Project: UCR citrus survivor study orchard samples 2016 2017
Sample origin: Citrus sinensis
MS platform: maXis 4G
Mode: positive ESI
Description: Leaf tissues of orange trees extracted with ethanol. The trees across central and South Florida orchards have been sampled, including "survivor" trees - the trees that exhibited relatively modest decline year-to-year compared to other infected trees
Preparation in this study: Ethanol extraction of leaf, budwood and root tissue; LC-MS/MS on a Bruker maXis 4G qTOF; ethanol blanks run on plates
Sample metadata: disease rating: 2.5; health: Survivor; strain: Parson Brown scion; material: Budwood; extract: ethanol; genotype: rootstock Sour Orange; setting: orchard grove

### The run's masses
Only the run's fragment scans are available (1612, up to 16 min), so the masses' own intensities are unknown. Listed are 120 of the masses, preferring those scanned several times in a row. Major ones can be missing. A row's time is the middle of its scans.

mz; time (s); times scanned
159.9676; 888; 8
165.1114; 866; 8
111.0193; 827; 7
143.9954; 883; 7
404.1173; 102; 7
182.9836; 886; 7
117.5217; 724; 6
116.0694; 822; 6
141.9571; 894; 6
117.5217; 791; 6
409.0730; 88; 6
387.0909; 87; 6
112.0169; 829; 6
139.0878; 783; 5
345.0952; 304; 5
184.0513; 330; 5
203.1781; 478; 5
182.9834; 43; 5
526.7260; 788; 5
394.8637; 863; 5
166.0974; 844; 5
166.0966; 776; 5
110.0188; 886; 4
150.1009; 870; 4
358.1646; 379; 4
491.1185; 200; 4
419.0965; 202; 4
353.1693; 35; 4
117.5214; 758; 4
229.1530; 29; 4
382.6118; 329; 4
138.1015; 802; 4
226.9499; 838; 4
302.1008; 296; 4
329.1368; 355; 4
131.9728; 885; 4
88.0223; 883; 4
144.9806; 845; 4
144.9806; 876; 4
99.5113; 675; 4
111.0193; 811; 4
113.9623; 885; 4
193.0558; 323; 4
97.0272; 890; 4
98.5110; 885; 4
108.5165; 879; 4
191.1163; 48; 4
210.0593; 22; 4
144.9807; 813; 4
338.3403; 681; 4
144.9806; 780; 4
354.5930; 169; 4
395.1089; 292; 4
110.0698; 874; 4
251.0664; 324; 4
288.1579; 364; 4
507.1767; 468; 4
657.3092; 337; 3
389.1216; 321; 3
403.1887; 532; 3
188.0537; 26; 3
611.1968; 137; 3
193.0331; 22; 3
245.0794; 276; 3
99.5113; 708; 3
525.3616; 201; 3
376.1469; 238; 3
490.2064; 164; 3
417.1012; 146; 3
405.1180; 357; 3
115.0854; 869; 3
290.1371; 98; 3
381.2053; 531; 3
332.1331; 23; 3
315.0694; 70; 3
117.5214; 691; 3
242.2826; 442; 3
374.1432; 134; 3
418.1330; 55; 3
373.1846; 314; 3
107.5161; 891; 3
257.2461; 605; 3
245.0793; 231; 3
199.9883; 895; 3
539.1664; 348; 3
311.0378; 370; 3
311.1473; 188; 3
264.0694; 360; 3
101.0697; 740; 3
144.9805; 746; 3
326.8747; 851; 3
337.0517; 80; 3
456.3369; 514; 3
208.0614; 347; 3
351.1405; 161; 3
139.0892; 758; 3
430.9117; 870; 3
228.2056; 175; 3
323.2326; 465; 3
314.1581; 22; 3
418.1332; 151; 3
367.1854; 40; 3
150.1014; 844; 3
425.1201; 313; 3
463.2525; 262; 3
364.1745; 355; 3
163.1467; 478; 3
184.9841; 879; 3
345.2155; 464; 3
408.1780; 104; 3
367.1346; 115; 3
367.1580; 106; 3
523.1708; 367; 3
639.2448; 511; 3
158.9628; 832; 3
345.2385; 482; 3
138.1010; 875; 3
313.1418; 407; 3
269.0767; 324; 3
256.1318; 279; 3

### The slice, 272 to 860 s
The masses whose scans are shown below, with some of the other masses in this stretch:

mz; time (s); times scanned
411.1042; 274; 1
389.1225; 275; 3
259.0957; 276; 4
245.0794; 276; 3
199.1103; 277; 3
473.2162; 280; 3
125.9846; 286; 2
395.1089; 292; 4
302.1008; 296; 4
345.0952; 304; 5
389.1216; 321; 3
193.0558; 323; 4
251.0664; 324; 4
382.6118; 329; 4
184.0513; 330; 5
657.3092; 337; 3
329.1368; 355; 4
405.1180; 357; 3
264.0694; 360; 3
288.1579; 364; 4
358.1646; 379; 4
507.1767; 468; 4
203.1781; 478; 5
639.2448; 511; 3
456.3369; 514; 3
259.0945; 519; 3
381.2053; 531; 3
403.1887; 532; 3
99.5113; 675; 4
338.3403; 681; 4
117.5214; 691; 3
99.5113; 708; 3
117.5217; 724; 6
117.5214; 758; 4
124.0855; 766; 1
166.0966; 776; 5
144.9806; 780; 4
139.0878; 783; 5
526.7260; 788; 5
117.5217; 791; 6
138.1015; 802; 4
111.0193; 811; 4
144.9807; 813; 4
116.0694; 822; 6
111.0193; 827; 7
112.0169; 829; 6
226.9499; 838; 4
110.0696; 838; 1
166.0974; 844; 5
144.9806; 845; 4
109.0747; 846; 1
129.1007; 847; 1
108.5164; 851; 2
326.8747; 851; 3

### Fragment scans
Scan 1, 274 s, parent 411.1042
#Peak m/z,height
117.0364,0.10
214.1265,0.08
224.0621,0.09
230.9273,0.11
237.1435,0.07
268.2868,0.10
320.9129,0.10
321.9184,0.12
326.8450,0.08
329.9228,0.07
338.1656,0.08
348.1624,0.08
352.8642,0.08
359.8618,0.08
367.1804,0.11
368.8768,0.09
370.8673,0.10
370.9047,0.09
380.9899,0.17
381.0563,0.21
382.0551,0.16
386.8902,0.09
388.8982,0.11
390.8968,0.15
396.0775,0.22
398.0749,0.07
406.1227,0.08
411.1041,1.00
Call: Ion formula probably C20H20NaO8+. A better scan would help confirm this.

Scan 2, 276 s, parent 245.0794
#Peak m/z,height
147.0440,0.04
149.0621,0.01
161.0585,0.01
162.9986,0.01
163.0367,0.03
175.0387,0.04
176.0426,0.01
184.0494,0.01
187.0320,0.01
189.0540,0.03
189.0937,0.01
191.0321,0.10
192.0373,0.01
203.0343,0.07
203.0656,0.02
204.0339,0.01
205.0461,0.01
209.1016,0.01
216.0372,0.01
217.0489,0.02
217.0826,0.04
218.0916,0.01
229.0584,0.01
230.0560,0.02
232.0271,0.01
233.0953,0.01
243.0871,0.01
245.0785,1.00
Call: Ion C14H13O4+, likely [M+H]+ of C14H12O4; structure open. Likely class: Coumarins and derivatives.
Annotated peaks: m/z 147.0440 C9H7O2+ loss of C5H6O2 | m/z 161.0585 C10H9O2+ loss of C4H4O2 | m/z 163.0367 C9H7O3+ loss of C5H6O | m/z 175.0387 C10H7O3+ loss of C4H6O | m/z 189.0540 C11H9O3+ loss of C3H4O | m/z 191.0321 C10H7O4+ loss of C4H6 | m/z 205.0461 C11H9O4+ loss of C3H4 | m/z 217.0489 C12H9O4+ loss of C2H4 | m/z 217.0826 C13H13O3+ loss of CO | m/z 245.0785 precursor

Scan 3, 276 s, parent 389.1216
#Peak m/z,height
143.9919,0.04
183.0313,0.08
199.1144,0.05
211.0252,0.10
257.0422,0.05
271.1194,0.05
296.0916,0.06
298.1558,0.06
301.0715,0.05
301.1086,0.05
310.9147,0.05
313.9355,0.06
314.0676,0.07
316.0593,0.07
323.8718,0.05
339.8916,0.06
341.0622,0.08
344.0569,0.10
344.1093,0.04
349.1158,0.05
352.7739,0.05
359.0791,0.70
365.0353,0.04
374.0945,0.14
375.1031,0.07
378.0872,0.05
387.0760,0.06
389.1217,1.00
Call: Ion C20H21O8+, likely [M+H]+ of C20H20O8; structure open.

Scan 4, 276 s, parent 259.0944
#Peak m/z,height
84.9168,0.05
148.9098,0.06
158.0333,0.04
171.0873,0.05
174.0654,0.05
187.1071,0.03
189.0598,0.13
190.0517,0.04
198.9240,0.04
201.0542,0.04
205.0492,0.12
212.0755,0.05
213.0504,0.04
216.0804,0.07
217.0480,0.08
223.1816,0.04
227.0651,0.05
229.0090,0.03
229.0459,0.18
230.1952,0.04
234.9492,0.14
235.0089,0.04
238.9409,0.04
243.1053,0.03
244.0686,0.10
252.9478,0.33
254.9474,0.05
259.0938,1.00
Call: Ion formula probably C15H15O4+.

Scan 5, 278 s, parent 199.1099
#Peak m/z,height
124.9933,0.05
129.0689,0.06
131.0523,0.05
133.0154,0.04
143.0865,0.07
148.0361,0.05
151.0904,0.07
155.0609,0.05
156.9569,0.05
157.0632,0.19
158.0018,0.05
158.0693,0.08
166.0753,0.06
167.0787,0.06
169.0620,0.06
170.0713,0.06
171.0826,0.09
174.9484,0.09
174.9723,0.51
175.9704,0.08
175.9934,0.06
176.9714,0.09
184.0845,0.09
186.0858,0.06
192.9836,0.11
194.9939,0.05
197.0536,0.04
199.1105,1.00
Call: Composition C14H15O+; not identified further. A better scan would help confirm this.

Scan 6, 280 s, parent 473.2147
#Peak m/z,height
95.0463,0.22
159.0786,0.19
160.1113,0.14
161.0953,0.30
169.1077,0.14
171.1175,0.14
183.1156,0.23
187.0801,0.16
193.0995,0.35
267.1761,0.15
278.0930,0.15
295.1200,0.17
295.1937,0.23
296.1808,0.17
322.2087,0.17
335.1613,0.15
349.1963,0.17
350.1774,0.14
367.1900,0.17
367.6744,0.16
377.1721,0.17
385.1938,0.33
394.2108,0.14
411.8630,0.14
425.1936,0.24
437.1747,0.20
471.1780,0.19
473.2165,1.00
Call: Ion formula probably C26H33O8+. A better scan would help confirm this.

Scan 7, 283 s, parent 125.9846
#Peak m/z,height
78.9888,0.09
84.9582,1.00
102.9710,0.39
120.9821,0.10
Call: Reads as calcium adduct ion (CaC3H4NO2+).

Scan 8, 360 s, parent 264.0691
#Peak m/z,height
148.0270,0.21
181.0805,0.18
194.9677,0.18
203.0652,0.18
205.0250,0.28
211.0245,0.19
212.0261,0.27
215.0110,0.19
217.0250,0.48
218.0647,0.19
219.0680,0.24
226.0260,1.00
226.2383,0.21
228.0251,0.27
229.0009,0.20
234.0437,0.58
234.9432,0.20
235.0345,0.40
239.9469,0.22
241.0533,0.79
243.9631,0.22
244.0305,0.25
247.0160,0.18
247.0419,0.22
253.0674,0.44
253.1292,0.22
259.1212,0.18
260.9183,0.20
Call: Neutral losses: NH3 to 247.0419, CH2O2 to 218.0647. No formula scored well. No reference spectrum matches.

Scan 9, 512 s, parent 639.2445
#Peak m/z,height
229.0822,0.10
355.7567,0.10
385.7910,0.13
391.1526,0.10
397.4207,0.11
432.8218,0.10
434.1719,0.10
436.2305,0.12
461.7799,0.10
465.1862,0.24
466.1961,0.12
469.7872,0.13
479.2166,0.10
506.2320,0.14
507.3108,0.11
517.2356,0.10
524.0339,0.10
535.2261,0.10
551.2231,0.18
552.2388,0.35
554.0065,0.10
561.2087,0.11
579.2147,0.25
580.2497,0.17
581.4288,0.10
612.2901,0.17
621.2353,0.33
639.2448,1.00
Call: Composition C35H35N4O8+; not identified further. A better scan would help confirm this.

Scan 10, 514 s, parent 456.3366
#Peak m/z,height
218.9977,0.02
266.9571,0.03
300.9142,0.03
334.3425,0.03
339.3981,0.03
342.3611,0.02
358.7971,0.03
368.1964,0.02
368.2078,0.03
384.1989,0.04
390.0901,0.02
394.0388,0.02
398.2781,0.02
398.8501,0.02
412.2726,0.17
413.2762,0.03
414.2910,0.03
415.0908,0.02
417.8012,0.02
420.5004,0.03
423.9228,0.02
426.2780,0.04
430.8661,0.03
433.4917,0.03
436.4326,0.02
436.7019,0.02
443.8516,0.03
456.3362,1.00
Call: Ion formula probably C31H42N3+.

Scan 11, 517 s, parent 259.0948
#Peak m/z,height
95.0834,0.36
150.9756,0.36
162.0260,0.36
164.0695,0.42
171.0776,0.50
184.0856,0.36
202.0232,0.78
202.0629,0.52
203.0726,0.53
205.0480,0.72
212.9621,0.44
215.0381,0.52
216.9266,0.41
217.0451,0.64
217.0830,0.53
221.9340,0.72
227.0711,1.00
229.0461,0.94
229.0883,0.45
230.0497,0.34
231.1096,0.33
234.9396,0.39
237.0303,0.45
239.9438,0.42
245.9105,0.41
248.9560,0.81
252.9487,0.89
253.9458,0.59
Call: Neutral losses: C2H2O to 217.0830. No formula scored well. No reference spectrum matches.

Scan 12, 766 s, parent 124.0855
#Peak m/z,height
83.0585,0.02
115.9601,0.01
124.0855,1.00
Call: Ion formula probably C6H10N3+. May be an in-source fragment.
Annotated peaks: m/z 83.0585 C4H7N2+ loss of C2H3N | m/z 124.0855 precursor

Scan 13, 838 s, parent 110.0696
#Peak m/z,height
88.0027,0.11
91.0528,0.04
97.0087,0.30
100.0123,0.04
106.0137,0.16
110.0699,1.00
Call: Composition C5H8N3+; not identified further. A better scan would help confirm this.

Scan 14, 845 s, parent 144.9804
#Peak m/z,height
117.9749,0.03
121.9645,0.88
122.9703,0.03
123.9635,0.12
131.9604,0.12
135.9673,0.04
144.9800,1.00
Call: Reads as inorganic or metal-containing ion.

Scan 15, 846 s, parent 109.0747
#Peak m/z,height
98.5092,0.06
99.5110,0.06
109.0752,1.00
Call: Ion formula probably C6H9N2+. A better scan would help confirm this.

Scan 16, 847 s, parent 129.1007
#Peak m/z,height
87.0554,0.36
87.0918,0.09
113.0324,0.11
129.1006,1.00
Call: Ion C6H13N2O+, likely [M+H]+ of C6H12N2O; structure open.
Annotated peaks: m/z 87.0554 C3H7N2O+ loss of C3H6 | m/z 87.0918 C4H11N2+ loss of C2H2O | m/z 129.1006 precursor

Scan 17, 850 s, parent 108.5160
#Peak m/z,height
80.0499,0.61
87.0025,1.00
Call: Reads as inorganic or metal-containing ion. A better scan would help confirm this.

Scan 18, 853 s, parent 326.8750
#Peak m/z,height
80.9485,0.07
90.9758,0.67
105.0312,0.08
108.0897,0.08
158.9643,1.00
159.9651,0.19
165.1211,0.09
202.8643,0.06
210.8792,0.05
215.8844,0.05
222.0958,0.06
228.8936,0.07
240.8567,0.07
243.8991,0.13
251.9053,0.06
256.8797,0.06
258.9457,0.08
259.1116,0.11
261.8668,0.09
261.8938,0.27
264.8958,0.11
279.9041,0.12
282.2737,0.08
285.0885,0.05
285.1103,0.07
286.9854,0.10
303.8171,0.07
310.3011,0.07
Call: Reads as salt cluster ion (C2H4O4Cl2F3Na3K+). A better scan would help confirm this.

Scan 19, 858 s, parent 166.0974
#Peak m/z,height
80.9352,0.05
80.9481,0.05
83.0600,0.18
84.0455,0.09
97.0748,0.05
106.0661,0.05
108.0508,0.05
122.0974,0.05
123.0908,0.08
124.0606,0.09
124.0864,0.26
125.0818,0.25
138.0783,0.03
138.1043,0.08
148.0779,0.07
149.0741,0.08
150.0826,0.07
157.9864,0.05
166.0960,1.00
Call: Ion C8H12N3O+, likely [M+H]+ of C8H11N3O; structure open. A better scan would help confirm this.
Annotated peaks: m/z 83.0600 C4H7N2+ loss of C4H5NO | m/z 97.0748 C5H9N2+ loss of C3H3NO | m/z 123.0908 C7H11N2+ loss of HNCO | m/z 124.0864 C6H10N3+ loss of C2H2O | m/z 166.0960 precursor
Candidates for C8H11N3O [M+H]+, with the chance of each: N-(2,5-dimethylpyrimidin-4-yl)acetamide, CC(=O)Nc1nc(C)ncc1C (in silico): 7% | CC(=O)Nc1cnc(C)nc1C (in silico): 3% | CC(=O)Nc1nc(C)cnc1C (in silico): 3% | something else: 87%

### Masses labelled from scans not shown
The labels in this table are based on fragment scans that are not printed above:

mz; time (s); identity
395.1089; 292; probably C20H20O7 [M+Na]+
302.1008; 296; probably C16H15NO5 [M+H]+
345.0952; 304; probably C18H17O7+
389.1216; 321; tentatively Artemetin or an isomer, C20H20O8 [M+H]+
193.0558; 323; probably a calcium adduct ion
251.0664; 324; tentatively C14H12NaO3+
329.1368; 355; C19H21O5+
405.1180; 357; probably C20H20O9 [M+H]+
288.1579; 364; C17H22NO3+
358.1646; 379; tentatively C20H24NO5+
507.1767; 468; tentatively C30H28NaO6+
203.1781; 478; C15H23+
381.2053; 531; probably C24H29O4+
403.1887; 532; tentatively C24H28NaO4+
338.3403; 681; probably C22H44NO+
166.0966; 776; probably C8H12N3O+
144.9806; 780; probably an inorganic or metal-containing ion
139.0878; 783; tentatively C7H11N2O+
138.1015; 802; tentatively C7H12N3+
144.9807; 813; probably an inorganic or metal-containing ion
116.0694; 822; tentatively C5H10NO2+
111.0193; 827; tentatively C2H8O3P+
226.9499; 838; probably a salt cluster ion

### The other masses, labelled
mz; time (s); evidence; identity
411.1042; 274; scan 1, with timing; probably [M+Na]+ of the molecule that gives 389.1225 (C20H20O8)
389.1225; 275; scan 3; probably C20H20O8 [M+H]+
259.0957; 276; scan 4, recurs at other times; tentatively C15H15O4+ (perhaps background, or a peak's tail)
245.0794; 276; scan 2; probably C14H12O4 [M+H]+
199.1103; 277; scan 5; probably C14H15O+
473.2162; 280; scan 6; tentatively C26H33O8+
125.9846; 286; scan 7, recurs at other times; probably a calcium adduct ion (perhaps background, or a peak's tail)
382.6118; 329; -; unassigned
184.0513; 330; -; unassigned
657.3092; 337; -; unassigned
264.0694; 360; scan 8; unassigned
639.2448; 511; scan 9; probably C35H35N4O8+
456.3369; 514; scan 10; tentatively C31H42N3+
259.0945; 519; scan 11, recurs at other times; unassigned (perhaps background, or a peak's tail)
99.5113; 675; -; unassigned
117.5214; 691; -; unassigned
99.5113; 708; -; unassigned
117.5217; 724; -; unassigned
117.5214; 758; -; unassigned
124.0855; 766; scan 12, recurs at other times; tentatively C6H10N3+ (perhaps background, or a peak's tail)
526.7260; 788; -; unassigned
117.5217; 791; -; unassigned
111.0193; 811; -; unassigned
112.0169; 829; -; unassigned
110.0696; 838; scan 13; probably C5H8N3+
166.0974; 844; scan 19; probably C8H11N3O [M+H]+
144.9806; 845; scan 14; probably an inorganic or metal-containing ion
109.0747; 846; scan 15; tentatively C6H9N2+
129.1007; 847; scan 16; probably C6H12N2O [M+H]+
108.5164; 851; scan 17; probably an inorganic or metal-containing ion
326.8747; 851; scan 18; probably a salt cluster ion

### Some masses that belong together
- At 275 s, 2 masses probably come from one molecule, C20H20O8: 389.1225 [M+H]+ and 411.1042 [M+Na]+.